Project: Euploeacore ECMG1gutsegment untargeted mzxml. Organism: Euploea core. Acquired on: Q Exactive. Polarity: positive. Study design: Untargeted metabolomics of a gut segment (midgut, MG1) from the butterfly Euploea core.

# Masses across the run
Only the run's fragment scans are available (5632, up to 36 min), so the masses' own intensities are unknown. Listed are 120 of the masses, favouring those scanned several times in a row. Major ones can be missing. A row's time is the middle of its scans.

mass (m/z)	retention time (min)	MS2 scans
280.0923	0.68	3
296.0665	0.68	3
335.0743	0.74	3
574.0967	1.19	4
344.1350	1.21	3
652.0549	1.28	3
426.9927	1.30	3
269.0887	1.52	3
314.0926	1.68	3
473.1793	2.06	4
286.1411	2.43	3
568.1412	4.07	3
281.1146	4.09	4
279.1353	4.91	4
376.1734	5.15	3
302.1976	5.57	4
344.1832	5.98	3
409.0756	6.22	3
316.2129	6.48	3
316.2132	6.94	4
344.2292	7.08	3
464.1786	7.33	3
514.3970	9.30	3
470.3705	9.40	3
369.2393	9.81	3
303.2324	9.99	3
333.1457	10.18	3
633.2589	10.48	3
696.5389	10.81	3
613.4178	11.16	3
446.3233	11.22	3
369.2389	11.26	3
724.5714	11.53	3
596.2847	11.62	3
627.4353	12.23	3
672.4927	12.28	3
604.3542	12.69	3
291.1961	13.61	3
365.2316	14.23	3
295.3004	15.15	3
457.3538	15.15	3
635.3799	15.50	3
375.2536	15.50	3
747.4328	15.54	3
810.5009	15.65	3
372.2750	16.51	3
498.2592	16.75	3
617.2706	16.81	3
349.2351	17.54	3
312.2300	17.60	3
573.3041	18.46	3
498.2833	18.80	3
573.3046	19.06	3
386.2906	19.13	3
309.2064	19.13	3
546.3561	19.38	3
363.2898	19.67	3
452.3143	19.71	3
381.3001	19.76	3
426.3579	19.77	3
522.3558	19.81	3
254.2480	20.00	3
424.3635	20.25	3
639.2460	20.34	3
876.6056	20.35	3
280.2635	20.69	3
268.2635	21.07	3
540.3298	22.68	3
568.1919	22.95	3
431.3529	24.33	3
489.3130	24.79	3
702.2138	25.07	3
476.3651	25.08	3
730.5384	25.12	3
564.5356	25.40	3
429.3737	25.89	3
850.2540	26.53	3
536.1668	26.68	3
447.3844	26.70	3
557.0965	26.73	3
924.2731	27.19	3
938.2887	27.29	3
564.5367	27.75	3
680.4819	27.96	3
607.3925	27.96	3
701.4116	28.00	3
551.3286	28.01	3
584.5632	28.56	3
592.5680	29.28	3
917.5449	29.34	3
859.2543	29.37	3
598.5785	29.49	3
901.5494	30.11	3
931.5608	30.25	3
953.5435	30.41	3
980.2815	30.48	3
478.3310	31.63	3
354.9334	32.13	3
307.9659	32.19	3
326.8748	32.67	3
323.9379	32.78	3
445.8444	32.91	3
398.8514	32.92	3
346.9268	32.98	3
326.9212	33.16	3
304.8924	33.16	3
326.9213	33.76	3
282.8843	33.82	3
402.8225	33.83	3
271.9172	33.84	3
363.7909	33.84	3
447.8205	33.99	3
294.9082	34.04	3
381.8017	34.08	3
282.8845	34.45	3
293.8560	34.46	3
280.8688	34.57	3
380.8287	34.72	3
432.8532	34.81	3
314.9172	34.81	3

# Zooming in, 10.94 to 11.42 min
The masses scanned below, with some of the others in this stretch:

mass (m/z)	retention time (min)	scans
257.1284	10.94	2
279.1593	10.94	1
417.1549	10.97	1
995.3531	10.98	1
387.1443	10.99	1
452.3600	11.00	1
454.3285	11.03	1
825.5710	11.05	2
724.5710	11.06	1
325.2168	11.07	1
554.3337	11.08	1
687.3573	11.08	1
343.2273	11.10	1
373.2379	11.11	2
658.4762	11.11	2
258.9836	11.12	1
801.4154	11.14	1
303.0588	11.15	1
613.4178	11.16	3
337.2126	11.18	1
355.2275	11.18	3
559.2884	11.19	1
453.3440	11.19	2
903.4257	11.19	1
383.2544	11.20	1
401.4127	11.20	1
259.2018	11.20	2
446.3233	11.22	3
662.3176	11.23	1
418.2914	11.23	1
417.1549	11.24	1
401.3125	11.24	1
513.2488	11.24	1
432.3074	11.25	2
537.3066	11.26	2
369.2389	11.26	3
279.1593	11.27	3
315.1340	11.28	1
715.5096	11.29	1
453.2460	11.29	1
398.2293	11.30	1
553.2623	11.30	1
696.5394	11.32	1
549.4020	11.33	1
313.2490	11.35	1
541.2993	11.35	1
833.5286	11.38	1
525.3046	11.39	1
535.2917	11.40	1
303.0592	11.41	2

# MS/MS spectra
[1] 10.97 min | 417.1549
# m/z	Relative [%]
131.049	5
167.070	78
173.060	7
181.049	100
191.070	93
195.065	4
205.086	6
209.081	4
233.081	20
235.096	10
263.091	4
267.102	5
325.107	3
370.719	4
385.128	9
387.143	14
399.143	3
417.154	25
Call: Composition C22H25O8+; not identified further.
Peak formulas, by exact mass:
- 131.049 = C9H7O+
- 167.070 = C9H11O3+
- 173.060 = C11H9O2+
- 181.049 = C9H9O4+
- 191.070 = C11H11O3+
- 205.086 = C12H13O3+
- 209.081 = C11H13O4+
- 233.081 = C13H13O4+
- 235.096 = C13H15O4+
- 267.102 = C17H15O3+
- 385.128 = C21H21O7+
- 387.143 = C21H23O7+
- 417.154 = C22H25O8+ (precursor)

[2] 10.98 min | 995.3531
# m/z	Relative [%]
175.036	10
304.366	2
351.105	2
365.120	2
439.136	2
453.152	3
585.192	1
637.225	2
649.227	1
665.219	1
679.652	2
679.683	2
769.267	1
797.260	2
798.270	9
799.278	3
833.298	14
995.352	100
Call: C48H60NaO21+; most likely C48H60O21 as [M+Na]+. No structure assigned.
Ranked candidates for C48H60O21 [M+Na]+:
- COc1cc(C(O)C(CO)Oc2c(OC)cc(C3OCC4C(c5cc(OC)c(OC(CO)C(O)c6ccc(OC7OC(CO)C(O)C(O)C7O)c(OC)c6)c(OC)c5)OCC34)cc2OC)ccc1O (in silico) (8%)
- COc1cc(C(O)C(CO)Oc2c(OC)cc(C3CC4OC(c5cc(OC)c(OC(CO)C(O)c6ccc(OC7OC(CO)C(O)C(O)C7O)c(OC)c6)c(OC)c5)CC4O3)cc2OC)ccc1O (in silico) (6%)
- none of these (86%)
Peak formulas, by exact mass:
- 175.036 = C8H8NaO3+
- 351.105 = C15H20NaO8+
- 365.120 = C16H22NaO8+
- 439.136 = C22H24NaO8+
- 453.152 = C23H26NaO8+
- 637.225 = C32H38NaO12+
- 665.219 = C33H38NaO13+
- 769.267 = C37H46NaO16+
- 797.260 = C38H46NaO17+
- 833.298 = C42H50NaO16+
- 995.352 = C48H60NaO21+ (precursor)

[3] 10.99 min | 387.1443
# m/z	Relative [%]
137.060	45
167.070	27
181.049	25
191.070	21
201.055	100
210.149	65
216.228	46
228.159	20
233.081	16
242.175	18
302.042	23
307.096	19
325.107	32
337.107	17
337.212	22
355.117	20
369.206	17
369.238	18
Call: Ion formula probably C21H23O7+.
Peak formulas, by exact mass:
- 137.060 = C8H9O2+
- 167.070 = C9H11O3+
- 181.049 = C9H9O4+
- 191.070 = C11H11O3+
- 201.055 = C12H9O3+
- 233.081 = C13H13O4+
- 302.042 = C15H10O7+•
- 307.096 = C19H15O4+
- 325.107 = C19H17O5+
- 337.107 = C20H17O5+
- 355.117 = C20H19O6+

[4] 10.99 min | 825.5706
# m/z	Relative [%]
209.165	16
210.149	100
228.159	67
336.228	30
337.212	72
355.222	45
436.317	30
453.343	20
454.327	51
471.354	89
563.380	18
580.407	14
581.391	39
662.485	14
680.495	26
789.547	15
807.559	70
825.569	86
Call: Precursor loses H2O to 807.559. No formula scored well. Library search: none.

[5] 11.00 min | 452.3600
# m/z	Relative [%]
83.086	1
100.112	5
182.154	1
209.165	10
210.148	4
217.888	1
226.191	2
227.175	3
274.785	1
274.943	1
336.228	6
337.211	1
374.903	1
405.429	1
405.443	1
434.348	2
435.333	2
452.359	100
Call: Ion formula probably C24H46N5O3+.
Peak formulas, by exact mass:
- 83.086 = C6H11+
- 100.112 = C6H14N+
- 182.154 = C11H20NO+
- 209.165 = C12H21N2O+
- 210.148 = C12H20NO2+
- 226.191 = C12H24N3O+
- 227.175 = C12H23N2O2+
- 336.228 = C18H30N3O3+
- 434.348 = C24H44N5O2+
- 435.333 = C24H43N4O3+
- 452.359 = C24H46N5O3+ (precursor)

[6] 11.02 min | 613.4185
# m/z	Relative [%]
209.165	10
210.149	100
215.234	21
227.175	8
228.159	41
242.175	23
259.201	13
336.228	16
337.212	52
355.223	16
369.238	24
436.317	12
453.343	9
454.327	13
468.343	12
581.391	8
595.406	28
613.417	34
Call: C31H57N4O8+; most likely C31H56N4O8 as [M+H]+. No structure assigned.
Peak formulas, by exact mass:
- 209.165 = C12H21N2O+
- 210.149 = C12H20NO2+
- 227.175 = C12H23N2O2+
- 228.159 = C12H22NO3+
- 242.175 = C13H24NO3+
- 259.201 = C13H27N2O3+
- 336.228 = C18H30N3O3+
- 337.212 = C18H29N2O4+
- 355.223 = C18H31N2O5+
- 369.238 = C19H33N2O5+
- 436.317 = C24H42N3O4+
- 454.327 = C24H44N3O5+
- 468.343 = C25H46N3O5+
- 581.391 = C30H53N4O7+
- 595.406 = C31H55N4O7+
- 613.417 = C31H57N4O8+ (precursor)

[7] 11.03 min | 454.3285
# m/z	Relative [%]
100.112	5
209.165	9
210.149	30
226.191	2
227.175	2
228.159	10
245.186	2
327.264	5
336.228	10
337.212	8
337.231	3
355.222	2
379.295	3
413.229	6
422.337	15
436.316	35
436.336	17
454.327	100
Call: C24H44N3O5+; most likely C24H43N3O5 as [M+H]+. No structure assigned.
Peak formulas, by exact mass:
- 100.112 = C6H14N+
- 209.165 = C12H21N2O+
- 210.149 = C12H20NO2+
- 226.191 = C12H24N3O+
- 227.175 = C12H23N2O2+
- 228.159 = C12H22NO3+
- 245.186 = C12H25N2O3+
- 327.264 = C18H35N2O3+
- 336.228 = C18H30N3O3+
- 337.212 = C18H29N2O4+
- 355.222 = C18H31N2O5+
- 379.295 = C22H39N2O3+
- 436.316 = C24H42N3O4+
- 454.327 = C24H44N3O5+ (precursor)

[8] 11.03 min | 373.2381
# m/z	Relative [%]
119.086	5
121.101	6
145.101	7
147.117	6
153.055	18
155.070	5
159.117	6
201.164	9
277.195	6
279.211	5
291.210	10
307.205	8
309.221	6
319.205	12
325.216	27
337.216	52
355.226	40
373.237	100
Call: Composition C23H33O4+; not identified further.
Peak formulas, by exact mass:
- 119.086 = C9H11+
- 121.101 = C9H13+
- 145.101 = C11H13+
- 147.117 = C11H15+
- 153.055 = C8H9O3+
- 155.070 = C8H11O3+
- 159.117 = C12H15+
- 201.164 = C15H21+
- 277.195 = C21H25+
- 279.211 = C21H27+
- 291.210 = C22H27+
- 307.205 = C22H27O+
- 309.221 = C22H29O+
- 319.205 = C23H27O+
- 325.216 = C22H29O2+
- 337.216 = C23H29O2+
- 355.226 = C23H31O3+
- 373.237 = C23H33O4+ (precursor)

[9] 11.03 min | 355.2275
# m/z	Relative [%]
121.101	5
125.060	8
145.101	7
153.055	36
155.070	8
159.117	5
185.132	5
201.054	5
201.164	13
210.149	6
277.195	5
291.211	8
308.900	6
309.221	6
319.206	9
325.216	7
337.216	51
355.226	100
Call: Composition C23H31O3+; not identified further.
Peak formulas, by exact mass:
- 121.101 = C9H13+
- 125.060 = C7H9O2+
- 145.101 = C11H13+
- 153.055 = C8H9O3+
- 155.070 = C8H11O3+
- 159.117 = C12H15+
- 185.132 = C14H17+
- 201.054 = C12H9O3+
- 201.164 = C15H21+
- 277.195 = C21H25+
- 291.211 = C22H27+
- 309.221 = C22H29O+
- 319.206 = C23H27O+
- 325.216 = C22H29O2+
- 337.216 = C23H29O2+
- 355.226 = C23H31O3+ (precursor)

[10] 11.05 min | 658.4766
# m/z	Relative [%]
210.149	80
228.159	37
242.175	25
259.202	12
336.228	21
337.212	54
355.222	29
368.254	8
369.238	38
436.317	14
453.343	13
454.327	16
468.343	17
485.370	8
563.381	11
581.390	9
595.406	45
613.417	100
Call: Precursor loses C2H7N to 613.417. No formula scored well. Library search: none.

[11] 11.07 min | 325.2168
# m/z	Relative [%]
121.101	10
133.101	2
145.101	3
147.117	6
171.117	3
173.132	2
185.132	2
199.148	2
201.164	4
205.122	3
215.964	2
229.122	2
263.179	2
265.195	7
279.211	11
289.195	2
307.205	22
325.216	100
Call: Composition C22H29O2+; not identified further.
Peak formulas, by exact mass:
- 121.101 = C9H13+
- 133.101 = C10H13+
- 145.101 = C11H13+
- 147.117 = C11H15+
- 171.117 = C13H15+
- 173.132 = C13H17+
- 185.132 = C14H17+
- 199.148 = C15H19+
- 201.164 = C15H21+
- 205.122 = C13H17O2+
- 229.122 = C15H17O2+
- 263.179 = C20H23+
- 265.195 = C20H25+
- 279.211 = C21H27+
- 289.195 = C22H25+
- 307.205 = C22H27O+
- 325.216 = C22H29O2+ (precursor)

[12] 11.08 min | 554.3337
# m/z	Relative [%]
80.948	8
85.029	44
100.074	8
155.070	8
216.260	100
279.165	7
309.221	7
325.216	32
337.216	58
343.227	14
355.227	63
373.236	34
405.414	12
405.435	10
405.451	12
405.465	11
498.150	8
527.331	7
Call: C29H48NO9+; most likely C29H44O9 as [M+NH4]+. No structure assigned. Some main peaks are unassigned, so the spectrum may be mixed.

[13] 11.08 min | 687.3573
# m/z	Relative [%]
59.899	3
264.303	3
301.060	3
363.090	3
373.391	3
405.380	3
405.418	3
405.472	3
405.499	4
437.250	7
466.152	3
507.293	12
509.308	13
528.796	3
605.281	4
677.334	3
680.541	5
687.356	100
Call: Ion formula probably C32H56NaO14+.

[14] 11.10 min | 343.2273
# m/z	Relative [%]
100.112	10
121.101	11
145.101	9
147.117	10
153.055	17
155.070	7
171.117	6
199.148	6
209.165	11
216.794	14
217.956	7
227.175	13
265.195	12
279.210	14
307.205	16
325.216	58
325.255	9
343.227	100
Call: Composition C22H31O3+; not identified further.
Peak formulas, by exact mass:
- 121.101 = C9H13+
- 145.101 = C11H13+
- 147.117 = C11H15+
- 153.055 = C8H9O3+
- 155.070 = C8H11O3+
- 171.117 = C13H15+
- 199.148 = C15H19+
- 265.195 = C20H25+
- 279.210 = C21H27+
- 307.205 = C22H27O+
- 325.216 = C22H29O2+
- 343.227 = C22H31O3+ (precursor)

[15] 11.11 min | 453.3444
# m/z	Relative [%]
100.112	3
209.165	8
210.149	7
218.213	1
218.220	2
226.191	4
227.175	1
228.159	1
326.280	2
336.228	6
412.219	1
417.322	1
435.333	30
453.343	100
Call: Composition C24H45N4O4+; not identified further.
Peak formulas, by exact mass:
- 100.112 = C6H14N+
- 209.165 = C12H21N2O+
- 210.149 = C12H20NO2+
- 226.191 = C12H24N3O+
- 326.280 = C18H36N3O2+
- 336.228 = C18H30N3O3+
- 435.333 = C24H43N4O3+
- 453.343 = C24H45N4O4+ (precursor)

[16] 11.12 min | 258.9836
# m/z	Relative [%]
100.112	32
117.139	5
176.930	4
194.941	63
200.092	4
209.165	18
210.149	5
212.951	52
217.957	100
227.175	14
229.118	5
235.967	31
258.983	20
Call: Reads as inorganic or metal-containing ion. A better scan would help confirm this.

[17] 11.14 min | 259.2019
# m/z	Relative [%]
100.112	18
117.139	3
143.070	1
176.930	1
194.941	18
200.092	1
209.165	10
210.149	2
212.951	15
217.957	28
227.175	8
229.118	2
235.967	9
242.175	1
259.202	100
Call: Ion formula probably C13H27N2O3+. This spectrum alone may not be enough to confirm it.

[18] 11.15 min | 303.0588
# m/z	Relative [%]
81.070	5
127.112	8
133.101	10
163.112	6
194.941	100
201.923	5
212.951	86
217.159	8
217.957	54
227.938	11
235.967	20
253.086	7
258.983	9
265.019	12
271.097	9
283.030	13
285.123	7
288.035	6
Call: Fragments with one fitting formula: 81.070 C6H9+. No formula scored well. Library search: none.

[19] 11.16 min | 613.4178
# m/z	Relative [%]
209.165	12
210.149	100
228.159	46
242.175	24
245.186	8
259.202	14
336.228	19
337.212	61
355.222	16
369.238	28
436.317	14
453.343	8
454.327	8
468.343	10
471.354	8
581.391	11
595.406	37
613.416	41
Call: C31H57N4O8+; most likely C31H56N4O8 as [M+H]+. No structure assigned.
Peak formulas, by exact mass:
- 209.165 = C12H21N2O+
- 210.149 = C12H20NO2+
- 228.159 = C12H22NO3+
- 242.175 = C13H24NO3+
- 245.186 = C12H25N2O3+
- 259.202 = C13H27N2O3+
- 336.228 = C18H30N3O3+
- 337.212 = C18H29N2O4+
- 355.222 = C18H31N2O5+
- 369.238 = C19H33N2O5+
- 436.317 = C24H42N3O4+
- 454.327 = C24H44N3O5+
- 468.343 = C25H46N3O5+
- 471.354 = C24H47N4O5+
- 581.391 = C30H53N4O7+
- 595.406 = C31H55N4O7+
- 613.416 = C31H57N4O8+ (precursor)

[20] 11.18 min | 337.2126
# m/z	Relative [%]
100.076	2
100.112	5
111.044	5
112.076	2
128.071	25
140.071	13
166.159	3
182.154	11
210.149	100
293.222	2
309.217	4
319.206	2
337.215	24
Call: Ion formula probably C18H29N2O4+.
Peak formulas, by exact mass:
- 100.112 = C6H14N+
- 111.044 = C6H7O2+
- 128.071 = C6H10NO2+
- 140.071 = C7H10NO2+
- 182.154 = C11H20NO+
- 210.149 = C12H20NO2+
- 337.215 = C18H29N2O4+ (precursor)

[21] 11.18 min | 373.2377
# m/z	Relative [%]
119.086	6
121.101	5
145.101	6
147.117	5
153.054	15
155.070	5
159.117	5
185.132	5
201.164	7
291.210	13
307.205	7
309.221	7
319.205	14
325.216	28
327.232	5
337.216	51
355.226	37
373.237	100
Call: Composition C23H33O4+; not identified further.
Peak formulas, by exact mass:
- 119.086 = C9H11+
- 121.101 = C9H13+
- 145.101 = C11H13+
- 147.117 = C11H15+
- 153.054 = C8H9O3+
- 155.070 = C8H11O3+
- 159.117 = C12H15+
- 185.132 = C14H17+
- 201.164 = C15H21+
- 291.210 = C22H27+
- 307.205 = C22H27O+
- 309.221 = C22H29O+
- 319.205 = C23H27O+
- 325.216 = C22H29O2+
- 327.232 = C22H31O2+
- 337.216 = C23H29O2+
- 355.226 = C23H31O3+
- 373.237 = C23H33O4+ (precursor)

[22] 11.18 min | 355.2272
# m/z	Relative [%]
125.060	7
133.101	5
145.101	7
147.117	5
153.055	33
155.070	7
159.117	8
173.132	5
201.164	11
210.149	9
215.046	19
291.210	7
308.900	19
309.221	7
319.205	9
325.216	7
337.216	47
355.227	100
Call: Composition C23H31O3+; not identified further.
Peak formulas, by exact mass:
- 125.060 = C7H9O2+
- 133.101 = C10H13+
- 145.101 = C11H13+
- 147.117 = C11H15+
- 153.055 = C8H9O3+
- 155.070 = C8H11O3+
- 159.117 = C12H15+
- 173.132 = C13H17+
- 201.164 = C15H21+
- 291.210 = C22H27+
- 309.221 = C22H29O+
- 319.205 = C23H27O+
- 325.216 = C22H29O2+
- 337.216 = C23H29O2+
- 355.227 = C23H31O3+ (precursor)

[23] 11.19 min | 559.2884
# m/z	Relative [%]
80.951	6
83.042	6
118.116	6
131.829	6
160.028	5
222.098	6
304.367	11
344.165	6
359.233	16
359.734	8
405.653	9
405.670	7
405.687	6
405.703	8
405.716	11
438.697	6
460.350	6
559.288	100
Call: Ion formula probably C29H44NaO9+. This ion alone may not settle the call.

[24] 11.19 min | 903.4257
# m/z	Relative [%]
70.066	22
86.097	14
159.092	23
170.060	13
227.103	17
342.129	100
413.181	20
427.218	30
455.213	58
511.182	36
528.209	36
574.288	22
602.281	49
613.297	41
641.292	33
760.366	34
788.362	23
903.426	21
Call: Fragments with one fitting formula: 159.092 C10H11N2+, 86.097 C5H12N+, 70.066 C4H8N+. Commonly read as 159.092 (tryptophan immonium), 70.066 (proline immonium), though other structures fit. No formula scored well. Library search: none.

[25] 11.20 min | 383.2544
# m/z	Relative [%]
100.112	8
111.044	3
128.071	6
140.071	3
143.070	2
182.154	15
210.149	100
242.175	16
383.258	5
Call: Ion formula probably C20H35N2O5+.
Peak formulas, by exact mass:
- 100.112 = C6H14N+
- 128.071 = C6H10NO2+
- 182.154 = C11H20NO+
- 210.149 = C12H20NO2+
- 242.175 = C13H24NO3+
- 383.258 = C20H35N2O5+ (precursor)

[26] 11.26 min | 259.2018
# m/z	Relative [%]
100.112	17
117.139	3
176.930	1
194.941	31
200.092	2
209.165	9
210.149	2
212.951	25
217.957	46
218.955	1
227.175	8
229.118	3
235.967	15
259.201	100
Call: Ion formula probably C13H27N2O3+. This spectrum alone may not be enough to confirm it. Some main peaks are unassigned, so the spectrum may be mixed.

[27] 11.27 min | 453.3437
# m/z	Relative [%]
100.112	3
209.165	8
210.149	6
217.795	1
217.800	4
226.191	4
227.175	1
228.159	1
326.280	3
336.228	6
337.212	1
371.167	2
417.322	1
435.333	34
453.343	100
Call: [M+H]+ of C24H44N4O4; a weak lead is O=C1CCCCC(=O)NCCCCCCNC(=O)CCCCC(=O)NCCCCCCN1 or something close to it.
Ranked candidates for C24H44N4O4 [M+H]+:
- O=C1CCCCC(=O)NCCCCCCNC(=O)CCCCC(=O)NCCCCCCN1 (49%)
- O=C1CCCCCNC(=O)CCCCCNC(=O)CCCCCNC(=O)CCCCCN1 (8%)
- none of these (43%)
Peak formulas, by exact mass:
- 100.112 = C6H14N+
- 209.165 = C12H21N2O+
- 210.149 = C12H20NO2+
- 226.191 = C12H24N3O+
- 326.280 = C18H36N3O2+
- 336.228 = C18H30N3O3+
- 417.322 = C24H41N4O2+
- 435.333 = C24H43N4O3+
- 453.343 = C24H45N4O4+ (precursor)

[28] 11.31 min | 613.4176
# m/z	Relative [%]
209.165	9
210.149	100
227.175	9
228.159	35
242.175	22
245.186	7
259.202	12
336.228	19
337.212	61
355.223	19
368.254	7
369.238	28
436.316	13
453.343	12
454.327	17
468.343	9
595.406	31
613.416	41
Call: C31H57N4O8+; most likely C31H56N4O8 as [M+H]+. No structure assigned.
Peak formulas, by exact mass:
- 209.165 = C12H21N2O+
- 210.149 = C12H20NO2+
- 227.175 = C12H23N2O2+
- 228.159 = C12H22NO3+
- 242.175 = C13H24NO3+
- 245.186 = C12H25N2O3+
- 259.202 = C13H27N2O3+
- 336.228 = C18H30N3O3+
- 337.212 = C18H29N2O4+
- 355.223 = C18H31N2O5+
- 368.254 = C19H34N3O4+
- 369.238 = C19H33N2O5+
- 436.316 = C24H42N3O4+
- 454.327 = C24H44N3O5+
- 468.343 = C25H46N3O5+
- 595.406 = C31H55N4O7+
- 613.416 = C31H57N4O8+ (precursor)

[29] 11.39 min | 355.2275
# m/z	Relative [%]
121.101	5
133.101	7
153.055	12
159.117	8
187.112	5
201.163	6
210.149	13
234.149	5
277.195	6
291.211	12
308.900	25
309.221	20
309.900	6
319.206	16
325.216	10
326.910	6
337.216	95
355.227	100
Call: Composition C23H31O3+; not identified further.
Peak formulas, by exact mass:
- 121.101 = C9H13+
- 133.101 = C10H13+
- 153.055 = C8H9O3+
- 159.117 = C12H15+
- 187.112 = C13H15O+
- 201.163 = C15H21+
- 277.195 = C21H25+
- 291.211 = C22H27+
- 309.221 = C22H29O+
- 319.206 = C23H27O+
- 325.216 = C22H29O2+
- 337.216 = C23H29O2+
- 355.227 = C23H31O3+ (precursor)

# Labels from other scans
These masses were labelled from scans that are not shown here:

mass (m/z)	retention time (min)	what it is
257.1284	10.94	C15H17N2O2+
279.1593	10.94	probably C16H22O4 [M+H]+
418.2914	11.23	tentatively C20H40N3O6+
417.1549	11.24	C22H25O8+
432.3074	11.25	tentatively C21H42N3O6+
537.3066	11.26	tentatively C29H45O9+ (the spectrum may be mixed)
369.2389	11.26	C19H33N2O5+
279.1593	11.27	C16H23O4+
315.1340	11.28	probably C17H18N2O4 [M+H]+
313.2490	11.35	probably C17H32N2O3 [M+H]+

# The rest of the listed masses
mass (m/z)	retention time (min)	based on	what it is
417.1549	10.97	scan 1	C22H25O8+
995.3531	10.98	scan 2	probably C48H60O21 [M+Na]+
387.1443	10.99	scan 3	tentatively C21H23O7+
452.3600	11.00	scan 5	tentatively C24H46N5O3+
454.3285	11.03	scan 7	probably C24H43N3O5 [M+H]+
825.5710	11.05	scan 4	unknown
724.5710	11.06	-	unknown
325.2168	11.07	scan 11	C22H29O2+
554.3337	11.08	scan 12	probably C29H44O9 [M+NH4]+ (the spectrum may be mixed)
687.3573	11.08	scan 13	tentatively C32H56NaO14+
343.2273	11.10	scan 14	C22H31O3+
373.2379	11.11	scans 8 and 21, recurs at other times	C23H33O4+ (perhaps background, or a peak's tail)
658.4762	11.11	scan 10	unknown
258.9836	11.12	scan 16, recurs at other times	probably an inorganic or metal-containing ion (perhaps background, or a peak's tail)
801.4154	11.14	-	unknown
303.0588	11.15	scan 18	unknown
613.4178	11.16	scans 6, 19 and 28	probably C31H56N4O8 [M+H]+
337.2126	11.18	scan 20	tentatively C18H29N2O4+
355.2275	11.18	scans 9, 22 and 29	C23H31O3+
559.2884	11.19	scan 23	tentatively C29H44NaO9+
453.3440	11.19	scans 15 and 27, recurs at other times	tentatively O=C1CCCCC(=O)NCCCCCCNC(=O)CCCCC(=O)NCCCCCCN1 or an isomer, C24H44N4O4 [M+H]+, usually a lab contaminant (perhaps background, or a peak's tail)
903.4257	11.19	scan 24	unknown
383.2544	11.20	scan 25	tentatively C20H35N2O5+
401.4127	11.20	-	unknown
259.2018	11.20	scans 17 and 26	tentatively C13H27N2O3+
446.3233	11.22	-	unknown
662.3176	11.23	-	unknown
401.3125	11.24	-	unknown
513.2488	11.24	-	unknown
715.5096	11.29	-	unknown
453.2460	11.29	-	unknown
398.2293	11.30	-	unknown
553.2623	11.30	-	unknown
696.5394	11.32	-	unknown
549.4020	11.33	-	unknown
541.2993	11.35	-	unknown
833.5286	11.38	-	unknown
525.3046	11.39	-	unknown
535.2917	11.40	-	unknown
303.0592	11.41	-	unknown